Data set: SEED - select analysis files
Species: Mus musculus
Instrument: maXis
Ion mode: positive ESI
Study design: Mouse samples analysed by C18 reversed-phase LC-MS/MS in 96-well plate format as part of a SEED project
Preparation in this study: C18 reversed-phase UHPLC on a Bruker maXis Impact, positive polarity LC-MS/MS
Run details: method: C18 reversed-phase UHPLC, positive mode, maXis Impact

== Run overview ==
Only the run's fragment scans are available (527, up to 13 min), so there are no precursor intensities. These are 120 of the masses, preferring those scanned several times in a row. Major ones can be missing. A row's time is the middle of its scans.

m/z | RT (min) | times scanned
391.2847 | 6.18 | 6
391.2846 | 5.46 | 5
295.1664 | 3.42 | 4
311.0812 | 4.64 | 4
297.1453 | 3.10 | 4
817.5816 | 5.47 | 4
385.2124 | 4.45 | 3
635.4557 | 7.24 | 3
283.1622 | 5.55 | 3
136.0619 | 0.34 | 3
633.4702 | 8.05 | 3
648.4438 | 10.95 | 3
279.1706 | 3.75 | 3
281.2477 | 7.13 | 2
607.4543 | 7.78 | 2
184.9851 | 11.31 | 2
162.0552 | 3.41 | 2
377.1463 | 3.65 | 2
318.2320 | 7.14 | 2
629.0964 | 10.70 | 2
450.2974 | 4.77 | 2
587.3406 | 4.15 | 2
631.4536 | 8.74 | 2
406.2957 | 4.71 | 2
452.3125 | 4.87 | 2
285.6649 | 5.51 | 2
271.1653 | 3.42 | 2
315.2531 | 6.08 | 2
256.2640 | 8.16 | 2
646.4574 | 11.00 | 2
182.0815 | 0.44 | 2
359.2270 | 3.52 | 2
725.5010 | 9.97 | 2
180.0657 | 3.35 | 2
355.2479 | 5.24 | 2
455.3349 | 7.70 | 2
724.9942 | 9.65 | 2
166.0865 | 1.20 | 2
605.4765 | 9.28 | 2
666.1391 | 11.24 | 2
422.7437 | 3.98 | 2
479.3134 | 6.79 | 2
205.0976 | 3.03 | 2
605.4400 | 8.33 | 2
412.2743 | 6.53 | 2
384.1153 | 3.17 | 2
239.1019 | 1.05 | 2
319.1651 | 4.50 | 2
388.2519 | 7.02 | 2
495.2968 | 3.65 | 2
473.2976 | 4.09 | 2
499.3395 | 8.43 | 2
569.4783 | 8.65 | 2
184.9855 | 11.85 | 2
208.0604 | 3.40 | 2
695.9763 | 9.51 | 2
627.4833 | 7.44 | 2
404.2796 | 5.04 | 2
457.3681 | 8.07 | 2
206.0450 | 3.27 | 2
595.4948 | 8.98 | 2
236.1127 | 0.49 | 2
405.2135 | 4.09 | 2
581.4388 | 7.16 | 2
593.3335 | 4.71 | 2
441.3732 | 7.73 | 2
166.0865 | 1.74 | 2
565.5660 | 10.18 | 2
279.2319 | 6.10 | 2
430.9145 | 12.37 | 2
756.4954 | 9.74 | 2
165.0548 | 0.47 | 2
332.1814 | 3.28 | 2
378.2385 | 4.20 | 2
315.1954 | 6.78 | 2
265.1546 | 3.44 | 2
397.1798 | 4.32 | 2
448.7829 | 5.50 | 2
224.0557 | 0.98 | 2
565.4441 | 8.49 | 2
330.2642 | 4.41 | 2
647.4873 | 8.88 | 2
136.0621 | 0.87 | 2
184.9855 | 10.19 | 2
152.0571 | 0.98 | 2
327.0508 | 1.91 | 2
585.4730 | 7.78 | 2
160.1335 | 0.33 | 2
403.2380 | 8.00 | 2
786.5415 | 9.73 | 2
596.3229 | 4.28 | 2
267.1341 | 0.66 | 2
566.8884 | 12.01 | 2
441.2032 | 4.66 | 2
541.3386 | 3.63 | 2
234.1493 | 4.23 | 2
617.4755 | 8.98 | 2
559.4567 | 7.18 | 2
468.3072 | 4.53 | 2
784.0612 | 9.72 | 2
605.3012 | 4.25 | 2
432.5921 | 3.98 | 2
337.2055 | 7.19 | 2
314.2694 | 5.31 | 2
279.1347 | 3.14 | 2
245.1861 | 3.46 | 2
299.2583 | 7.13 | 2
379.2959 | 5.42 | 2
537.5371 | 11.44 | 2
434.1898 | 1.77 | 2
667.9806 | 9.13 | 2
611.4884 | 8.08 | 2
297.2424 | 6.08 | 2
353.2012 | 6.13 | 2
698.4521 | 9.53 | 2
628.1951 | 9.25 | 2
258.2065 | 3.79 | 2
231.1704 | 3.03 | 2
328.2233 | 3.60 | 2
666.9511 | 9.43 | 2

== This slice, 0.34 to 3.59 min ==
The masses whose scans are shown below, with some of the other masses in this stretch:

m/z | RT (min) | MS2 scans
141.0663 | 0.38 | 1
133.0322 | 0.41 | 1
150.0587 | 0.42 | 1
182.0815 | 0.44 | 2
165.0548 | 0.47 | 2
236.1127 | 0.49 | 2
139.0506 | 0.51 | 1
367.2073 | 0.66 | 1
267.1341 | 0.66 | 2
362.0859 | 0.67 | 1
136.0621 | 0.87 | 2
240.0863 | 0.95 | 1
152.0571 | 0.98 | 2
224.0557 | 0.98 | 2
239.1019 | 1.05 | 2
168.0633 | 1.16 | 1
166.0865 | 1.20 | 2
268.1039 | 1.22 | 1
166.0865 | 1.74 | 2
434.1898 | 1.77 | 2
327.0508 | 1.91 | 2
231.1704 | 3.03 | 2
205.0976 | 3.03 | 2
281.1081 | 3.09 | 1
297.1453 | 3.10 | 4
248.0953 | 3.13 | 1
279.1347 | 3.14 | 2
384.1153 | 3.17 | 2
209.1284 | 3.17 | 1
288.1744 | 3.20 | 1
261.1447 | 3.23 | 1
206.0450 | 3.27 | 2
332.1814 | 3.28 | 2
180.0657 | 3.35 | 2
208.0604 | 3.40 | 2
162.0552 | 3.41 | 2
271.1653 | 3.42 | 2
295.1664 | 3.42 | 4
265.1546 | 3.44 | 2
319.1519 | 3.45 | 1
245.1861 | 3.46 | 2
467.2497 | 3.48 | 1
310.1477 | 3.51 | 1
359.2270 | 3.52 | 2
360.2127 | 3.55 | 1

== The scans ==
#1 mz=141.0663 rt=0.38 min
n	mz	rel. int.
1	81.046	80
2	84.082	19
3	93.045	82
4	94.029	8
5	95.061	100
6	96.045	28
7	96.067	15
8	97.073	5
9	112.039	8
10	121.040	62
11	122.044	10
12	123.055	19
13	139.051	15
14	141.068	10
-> Ion C6H9N2O2+, likely [M+H]+ of C6H8N2O2; structure open. Estimated probability 0.98.
Ranked candidates for C6H8N2O2 [M+H]+: imidazole propionate, O=C(O)CCc1c[nH]cn1, p=0.35; 1-hydroxy-3-(1H-imidazol-4-yl)propan-2-one, O=C(CO)Cc1c[nH]cn1, p=0.04; something else, p=0.61
Peak formulas, by exact mass: 93.045 C5H5N2+; 94.029 C5H4NO+; 95.061 C5H7N2+; 96.045 C5H6NO+; 112.039 C5H6NO2+; 123.055 C6H7N2O+; 141.068 C6H9N2O2+ (precursor)

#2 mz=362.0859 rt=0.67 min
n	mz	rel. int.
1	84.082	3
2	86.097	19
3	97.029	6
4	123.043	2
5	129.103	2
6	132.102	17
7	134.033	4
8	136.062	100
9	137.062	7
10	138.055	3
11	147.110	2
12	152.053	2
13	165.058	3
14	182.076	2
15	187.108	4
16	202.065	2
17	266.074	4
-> Ion C11H17N5O7P+, likely [M+H]+ of C11H16N5O7P; structure open. Estimated probability 0.95.
Ranked candidates for C11H16N5O7P [M+H]+: COP(=O)(O)OCC1OC(n2cnc3c(N)ncnc32)C(O)C1O, p=0.21; 2'-O-methyladenosine 5'-monophosphate, COC1C(O)C(COP(=O)(O)O)OC1n1cnc2c(N)ncnc21, p=0.04; something else, p=0.75
Peak formulas, by exact mass: 86.097 C5H12N+; 97.029 C5H5O2+; 132.102 C6H14NO2+; 136.062 C5H6N5+; 187.108 C8H15N2O3+

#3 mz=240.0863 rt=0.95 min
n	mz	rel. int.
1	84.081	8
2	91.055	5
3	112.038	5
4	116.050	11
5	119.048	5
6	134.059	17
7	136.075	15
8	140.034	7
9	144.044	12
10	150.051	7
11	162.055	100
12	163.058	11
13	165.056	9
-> Tentative composition C11H14NO5+. Estimated probability 0.79.
Peak formulas, by exact mass: 84.081 C5H10N+; 91.055 C7H7+; 116.050 C8H6N+; 136.075 C8H10NO+; 140.034 C6H6NO3+; 144.044 C9H6NO+; 162.055 C9H8NO2+; 165.056 C9H9O3+

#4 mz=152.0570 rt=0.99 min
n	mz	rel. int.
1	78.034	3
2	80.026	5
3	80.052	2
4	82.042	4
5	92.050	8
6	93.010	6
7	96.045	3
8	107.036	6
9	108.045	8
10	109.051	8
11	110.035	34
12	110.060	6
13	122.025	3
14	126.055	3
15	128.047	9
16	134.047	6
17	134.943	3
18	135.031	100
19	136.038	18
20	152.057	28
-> Formula C5H5N5O, ion [M+H]+. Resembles guanine (n1c(N)[nH]c2nc[nH]c2c1=O) but not peak for peak; possibly an isomer. The isomer Isoguanine (Nc1nc(=O)[nH]c2nc[nH]c12) fits about as well.
Peak formulas, by exact mass: 109.051 C4H5N4+; 110.035 C4H4N3O+; 134.047 C5H4N5+; 135.031 C5H3N4O+; 152.057 C5H6N5O+ (precursor)

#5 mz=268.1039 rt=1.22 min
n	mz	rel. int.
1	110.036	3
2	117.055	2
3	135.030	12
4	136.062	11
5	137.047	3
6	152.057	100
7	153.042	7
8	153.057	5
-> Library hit: 2'-Deoxyguanosine; C10H13N5O4; [M+H]+; N=c1nc(O)c2ncn(C3CC(O)C(CO)O3)c2[nH]1.
Peak formulas, by exact mass: 110.036 C4H4N3O+; 117.055 C5H9O3+; 135.030 C5H3N4O+; 152.057 C5H6N5O+

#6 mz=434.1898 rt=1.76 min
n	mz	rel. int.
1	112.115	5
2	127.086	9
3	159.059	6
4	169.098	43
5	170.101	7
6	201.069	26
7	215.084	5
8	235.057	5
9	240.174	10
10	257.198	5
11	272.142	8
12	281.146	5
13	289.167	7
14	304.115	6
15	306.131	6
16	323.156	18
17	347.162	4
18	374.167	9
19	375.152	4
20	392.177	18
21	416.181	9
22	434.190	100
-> Ion C17H32N5O4S2+, likely [M+H]+ of C17H31N5O4S2; structure open. This scan alone may not settle the call. Estimated probability 0.78.
Peak formulas, by exact mass: 159.059 C6H11N2OS+; 169.098 C8H13N2O2+; 201.069 C8H13N2O2S+; 235.057 C8H15N2O2S2+; 257.198 C12H25N4O2+; 272.142 C12H22N3O2S+; 281.146 C10H25N4OS2+; 304.115 C12H22N3O2S2+; 306.131 C12H24N3O2S2+; 323.156 C15H23N4O2S+; 347.162 C13H25N5O4S+•; 374.167 C15H28N5O2S2+; 375.152 C15H27N4O3S2+; 416.181 C17H30N5O3S2+; 434.190 C17H32N5O4S2+ (precursor)

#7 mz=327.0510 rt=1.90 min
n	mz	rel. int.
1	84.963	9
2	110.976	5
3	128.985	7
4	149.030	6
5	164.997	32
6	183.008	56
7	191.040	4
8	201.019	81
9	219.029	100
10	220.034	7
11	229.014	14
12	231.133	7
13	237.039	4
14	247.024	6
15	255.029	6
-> Mass differences fit C6H10O5 to 164.997. Tentative formulas, best first: C9H17N2O7P2+, score 0.10. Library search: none.

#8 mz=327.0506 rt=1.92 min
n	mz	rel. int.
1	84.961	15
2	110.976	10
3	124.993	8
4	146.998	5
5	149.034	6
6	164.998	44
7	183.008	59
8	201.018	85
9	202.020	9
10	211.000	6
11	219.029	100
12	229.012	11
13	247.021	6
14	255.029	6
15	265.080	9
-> Mass differences fit C6H10O5 to 164.998. No formula scored well. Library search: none.

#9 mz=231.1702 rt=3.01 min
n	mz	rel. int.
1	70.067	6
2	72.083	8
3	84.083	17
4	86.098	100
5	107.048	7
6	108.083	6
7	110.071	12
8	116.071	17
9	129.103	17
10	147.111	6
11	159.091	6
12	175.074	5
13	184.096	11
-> Ion formula C11H23N2O3+; adduct and structure open. This scan alone may not settle the call. Much of the strong signal is not assigned to this ion.

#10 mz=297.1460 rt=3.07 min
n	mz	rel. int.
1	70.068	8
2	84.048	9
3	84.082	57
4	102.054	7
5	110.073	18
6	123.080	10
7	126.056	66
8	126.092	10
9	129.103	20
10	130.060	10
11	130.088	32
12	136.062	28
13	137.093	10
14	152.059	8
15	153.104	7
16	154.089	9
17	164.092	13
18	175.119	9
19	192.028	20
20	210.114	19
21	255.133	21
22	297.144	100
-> Ion formula C14H21N2O5+; adduct and structure open. This scan alone may not settle the call.

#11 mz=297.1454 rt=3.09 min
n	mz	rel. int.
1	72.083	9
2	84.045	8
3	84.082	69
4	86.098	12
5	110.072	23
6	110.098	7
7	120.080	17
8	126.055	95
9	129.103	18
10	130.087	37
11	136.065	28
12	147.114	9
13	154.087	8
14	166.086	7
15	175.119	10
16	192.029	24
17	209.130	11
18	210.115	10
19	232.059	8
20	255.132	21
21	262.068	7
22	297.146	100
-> Tentative composition C14H21N2O5+. Estimated probability 0.65.
Ranked candidates for C14H20N2O5 [M+H]+: CC(=O)NC(CCCCn1cc(O)c(=O)cc1C)C(=O)O (in silico), p=0.12; CC(=O)NC(CCCCn1ccc(=O)c(O)c1C)C(=O)O (in silico), p=0.03; something else, p=0.85
Peak formulas, by exact mass: 84.045 C4H6NO+; 84.082 C5H10N+; 120.080 C8H10N+; 126.055 C6H8NO2+; 129.103 C6H13N2O+; 130.087 C6H12NO2+; 154.087 C8H12NO2+; 166.086 C9H12NO2+; 209.130 C11H17N2O2+; 297.146 C14H21N2O5+ (precursor)

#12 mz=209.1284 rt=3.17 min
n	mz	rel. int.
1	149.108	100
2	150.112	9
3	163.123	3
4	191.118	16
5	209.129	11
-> Ion formula C11H17N2O2+; adduct and structure open. Estimated probability 0.99.
Peak formulas, by exact mass: 149.108 C9H13N2+; 191.118 C11H15N2O+; 209.129 C11H17N2O2+ (precursor)

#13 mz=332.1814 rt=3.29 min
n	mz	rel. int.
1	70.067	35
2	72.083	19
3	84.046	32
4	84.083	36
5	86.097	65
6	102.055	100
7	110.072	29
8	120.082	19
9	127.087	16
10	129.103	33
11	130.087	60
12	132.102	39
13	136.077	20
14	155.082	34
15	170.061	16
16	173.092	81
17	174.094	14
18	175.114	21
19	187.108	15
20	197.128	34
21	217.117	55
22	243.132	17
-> Ion C14H26N3O6+, likely [M+H]+ of C14H25N3O6; structure open. Estimated probability 0.82.
Peak formulas, by exact mass: 86.097 C5H12N+; 102.055 C4H8NO2+; 110.072 C5H8N3+; 120.082 C8H10N+; 127.087 C6H11N2O+; 129.103 C6H13N2O+; 130.087 C6H12NO2+; 132.102 C6H14NO2+; 136.077 C8H10NO+; 155.082 C7H11N2O2+; 170.061 C11H8NO+; 173.092 C7H13N2O3+; 187.108 C8H15N2O3+; 197.128 C10H17N2O2+

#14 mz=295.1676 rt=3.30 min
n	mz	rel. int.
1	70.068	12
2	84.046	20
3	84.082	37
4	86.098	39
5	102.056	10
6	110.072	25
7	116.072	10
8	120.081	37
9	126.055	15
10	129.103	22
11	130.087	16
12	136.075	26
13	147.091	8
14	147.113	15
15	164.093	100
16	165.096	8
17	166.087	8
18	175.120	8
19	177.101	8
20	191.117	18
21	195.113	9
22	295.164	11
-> By mass alone: 166.087 C9H12NO2+, 164.093 C7H10N5+, 147.113 C6H15N2O2+, 130.087 C6H12NO2+, 126.055 C6H8NO2+, 120.081 C8H10N+. Possible markers: 120.081 (phenylalanine immonium). No formula scored well. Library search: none.

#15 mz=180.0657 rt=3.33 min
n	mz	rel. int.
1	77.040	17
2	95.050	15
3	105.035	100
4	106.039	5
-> Ion formula C9H10NO3+; adduct and structure open. This scan alone may not settle the call. Much of the strong signal is not assigned to this ion.

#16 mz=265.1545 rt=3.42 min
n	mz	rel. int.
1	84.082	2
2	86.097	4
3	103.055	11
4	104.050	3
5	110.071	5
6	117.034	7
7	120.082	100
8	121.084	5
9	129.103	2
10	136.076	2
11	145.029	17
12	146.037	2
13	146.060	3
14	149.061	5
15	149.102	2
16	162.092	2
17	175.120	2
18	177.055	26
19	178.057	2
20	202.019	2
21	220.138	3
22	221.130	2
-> Ion formula C14H21N2O3+; adduct and structure open. Estimated probability 1.00.
Peak formulas, by exact mass: 86.097 C5H12N+; 103.055 C8H7+; 117.034 C8H5O+; 120.082 C8H10N+; 145.029 C9H5O2+; 149.061 C9H9O2+; 177.055 C10H9O3+

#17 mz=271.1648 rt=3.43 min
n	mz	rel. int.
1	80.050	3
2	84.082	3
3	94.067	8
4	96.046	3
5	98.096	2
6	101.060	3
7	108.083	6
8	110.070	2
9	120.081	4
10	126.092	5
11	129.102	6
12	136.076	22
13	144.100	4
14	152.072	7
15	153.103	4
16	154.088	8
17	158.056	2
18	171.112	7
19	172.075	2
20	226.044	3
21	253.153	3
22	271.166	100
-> Ion C13H23N2O4+, likely [M+H]+ of C13H22N2O4; structure open. This scan alone may not settle the call. Estimated probability 0.73.
Peak formulas, by exact mass: 80.050 C5H6N+; 96.046 C5H6NO+; 101.060 C5H9O2+; 120.081 C8H10N+; 126.092 C7H12NO+; 129.102 C6H13N2O+; 136.076 C8H10NO+; 153.103 C8H13N2O+; 154.088 C8H12NO2+; 271.166 C13H23N2O4+ (precursor)

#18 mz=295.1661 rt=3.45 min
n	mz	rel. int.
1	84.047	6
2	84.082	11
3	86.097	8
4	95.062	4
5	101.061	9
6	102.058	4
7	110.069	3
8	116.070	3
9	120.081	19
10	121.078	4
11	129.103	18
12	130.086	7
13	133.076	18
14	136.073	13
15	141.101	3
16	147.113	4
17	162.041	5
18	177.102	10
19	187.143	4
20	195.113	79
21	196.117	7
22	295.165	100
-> [M+H]+ of C15H22N2O4; probably H-Tyr-Leu-OH, CC(C)CC(NC(=O)C(N)Cc1ccc(O)cc1)C(=O)O or a near isomer. Estimated probability 0.70. Likely class: Carboxylic acids and derivatives. This scan alone may not settle the call.
Ranked candidates for C15H22N2O4 [M+H]+: H-Tyr-Leu-OH, CC(C)CC(NC(=O)C(N)Cc1ccc(O)cc1)C(=O)O, p=0.07; H-Tyr-Ile-OH, CCC(C)C(NC(=O)C(N)Cc1ccc(O)cc1)C(=O)O, p=0.05; H-Leu-Tyr-OH, CC(C)CC(N)C(=O)NC(Cc1ccc(O)cc1)C(=O)O, p=0.03; something else, p=0.85
Peak formulas, by exact mass: 86.097 C5H12N+; 101.061 C5H9O2+; 120.081 C8H10N+; 129.103 C6H13N2O+; 130.086 C6H12NO2+; 133.076 C8H9N2+; 147.113 C6H15N2O2+; 177.102 C10H13N2O+; 195.113 C10H15N2O2+; 295.165 C15H23N2O4+ (precursor)

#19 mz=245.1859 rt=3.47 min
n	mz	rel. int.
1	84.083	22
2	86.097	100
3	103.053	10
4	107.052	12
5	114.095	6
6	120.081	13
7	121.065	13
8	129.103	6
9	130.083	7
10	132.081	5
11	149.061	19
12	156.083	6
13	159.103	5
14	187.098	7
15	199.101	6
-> Ion C12H25N2O3+, likely [M+H]+ of C12H24N2O3; structure open. This scan alone may not settle the call. Estimated probability 0.76.
Peak formulas, by exact mass: 86.097 C5H12N+; 103.053 C8H7+; 120.081 C8H10N+; 121.065 C8H9O+; 129.103 C6H13N2O+; 132.081 C9H10N+; 159.103 C8H15O3+

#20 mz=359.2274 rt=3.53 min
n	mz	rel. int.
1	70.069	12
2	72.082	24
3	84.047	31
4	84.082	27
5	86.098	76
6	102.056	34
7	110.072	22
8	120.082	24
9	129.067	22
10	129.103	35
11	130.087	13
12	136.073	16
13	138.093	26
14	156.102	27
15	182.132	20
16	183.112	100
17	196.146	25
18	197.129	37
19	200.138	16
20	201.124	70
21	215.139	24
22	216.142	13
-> Ion C16H31N4O5+, likely [M+H]+ of C16H30N4O5; structure open. Estimated probability 0.73.
Peak formulas, by exact mass: 84.082 C5H10N+; 102.056 C4H8NO2+; 110.072 C5H8N3+; 120.082 C8H10N+; 129.067 C5H9N2O2+; 129.103 C6H13N2O+; 130.087 C6H12NO2+; 138.093 C8H12NO+; 156.102 C8H14NO2+; 196.146 C10H18N3O+; 197.129 C10H17N2O2+; 201.124 C9H17N2O3+; 215.139 C10H19N2O3+

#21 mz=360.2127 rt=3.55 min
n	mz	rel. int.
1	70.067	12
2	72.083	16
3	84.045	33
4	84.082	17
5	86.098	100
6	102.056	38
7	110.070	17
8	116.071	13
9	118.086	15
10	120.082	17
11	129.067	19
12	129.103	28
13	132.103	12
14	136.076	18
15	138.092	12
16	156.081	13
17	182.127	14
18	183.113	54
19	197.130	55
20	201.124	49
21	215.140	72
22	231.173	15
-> Tentatively Glu-Val-Leu, CC(C)CC(NC(=O)C(NC(=O)C(N)CCC(=O)O)C(C)C)C(=O)O or a related isomer (C16H29N3O6, [M+H]+). Estimated probability 0.51.
Ranked candidates for C16H29N3O6 [M+H]+: Glu-Val-Leu, CC(C)CC(NC(=O)C(NC(=O)C(N)CCC(=O)O)C(C)C)C(=O)O, p=0.11; Glu-Leu-Val, CC(C)CC(NC(=O)C(N)CCC(=O)O)C(=O)NC(C(=O)O)C(C)C, p=0.09; Glu-Val-Ile, CCC(C)C(NC(=O)C(NC(=O)C(N)CCC(=O)O)C(C)C)C(=O)O, p=0.04; Glu-Ile-Val, CCC(C)C(NC(=O)C(N)CCC(=O)O)C(=O)NC(C(=O)O)C(C)C, p=0.04; something else, p=0.72
Peak formulas, by exact mass: 84.045 C4H6NO+; 84.082 C5H10N+; 86.098 C5H12N+; 102.056 C4H8NO2+; 116.071 C5H10NO2+; 118.086 C5H12NO2+; 120.082 C8H10N+; 129.067 C5H9N2O2+; 129.103 C6H13N2O+; 132.103 C6H14NO2+; 136.076 C8H10NO+; 138.092 C8H12NO+; 156.081 C11H10N+; 183.113 C9H15N2O2+; 197.130 C10H17N2O2+; 201.124 C9H17N2O3+; 215.140 C10H19N2O3+; 231.173 C14H21N3+•

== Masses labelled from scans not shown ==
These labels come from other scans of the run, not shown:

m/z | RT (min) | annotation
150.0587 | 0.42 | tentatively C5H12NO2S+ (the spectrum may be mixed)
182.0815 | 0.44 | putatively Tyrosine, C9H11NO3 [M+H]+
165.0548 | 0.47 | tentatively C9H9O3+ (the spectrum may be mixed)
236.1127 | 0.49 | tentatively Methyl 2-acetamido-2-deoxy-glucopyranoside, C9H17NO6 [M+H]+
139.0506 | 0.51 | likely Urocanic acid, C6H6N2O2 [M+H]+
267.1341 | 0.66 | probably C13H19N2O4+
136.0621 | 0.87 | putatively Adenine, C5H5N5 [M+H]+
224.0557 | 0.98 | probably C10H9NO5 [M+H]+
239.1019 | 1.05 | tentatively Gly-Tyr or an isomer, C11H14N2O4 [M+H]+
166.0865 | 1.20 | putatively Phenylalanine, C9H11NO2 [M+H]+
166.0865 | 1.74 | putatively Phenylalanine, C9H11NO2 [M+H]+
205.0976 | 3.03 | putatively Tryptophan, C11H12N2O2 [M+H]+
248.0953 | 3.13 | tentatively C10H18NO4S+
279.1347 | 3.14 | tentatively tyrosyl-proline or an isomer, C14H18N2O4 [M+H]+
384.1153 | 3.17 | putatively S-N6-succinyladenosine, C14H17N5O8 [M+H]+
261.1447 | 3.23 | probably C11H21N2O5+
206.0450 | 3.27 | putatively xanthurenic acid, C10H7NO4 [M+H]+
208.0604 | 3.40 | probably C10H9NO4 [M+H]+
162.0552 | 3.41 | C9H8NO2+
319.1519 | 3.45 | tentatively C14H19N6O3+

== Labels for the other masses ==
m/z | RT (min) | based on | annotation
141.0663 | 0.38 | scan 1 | probably C6H8N2O2 [M+H]+
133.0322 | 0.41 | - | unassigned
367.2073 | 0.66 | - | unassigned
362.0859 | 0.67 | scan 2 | probably C11H16N5O7P [M+H]+
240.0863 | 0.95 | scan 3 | tentatively C11H14NO5+
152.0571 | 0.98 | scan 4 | tentatively guanine or an isomer, C5H5N5O [M+H]+
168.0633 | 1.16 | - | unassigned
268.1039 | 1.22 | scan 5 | putatively 2'-Deoxyguanosine, C10H13N5O4 [M+H]+
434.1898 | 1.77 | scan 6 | probably C17H31N5O4S2 [M+H]+
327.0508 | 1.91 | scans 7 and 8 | unassigned
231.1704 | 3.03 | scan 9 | probably C11H23N2O3+ (the spectrum may be mixed)
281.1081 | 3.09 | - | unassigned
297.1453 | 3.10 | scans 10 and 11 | probably C14H21N2O5+
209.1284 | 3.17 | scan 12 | C11H17N2O2+
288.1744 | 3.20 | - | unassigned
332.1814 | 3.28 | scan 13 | probably C14H25N3O6 [M+H]+
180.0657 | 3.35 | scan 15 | probably C9H10NO3+ (the spectrum may be mixed)
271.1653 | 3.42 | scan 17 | probably C13H22N2O4 [M+H]+
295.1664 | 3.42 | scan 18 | likely H-Tyr-Leu-OH or an isomer, C15H22N2O4 [M+H]+
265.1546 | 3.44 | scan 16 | C14H21N2O3+
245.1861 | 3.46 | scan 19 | probably C12H24N2O3 [M+H]+
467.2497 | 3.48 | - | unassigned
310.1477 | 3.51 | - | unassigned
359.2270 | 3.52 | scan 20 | probably C16H30N4O5 [M+H]+
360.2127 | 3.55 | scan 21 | tentatively Glu-Val-Leu or an isomer, C16H29N3O6 [M+H]+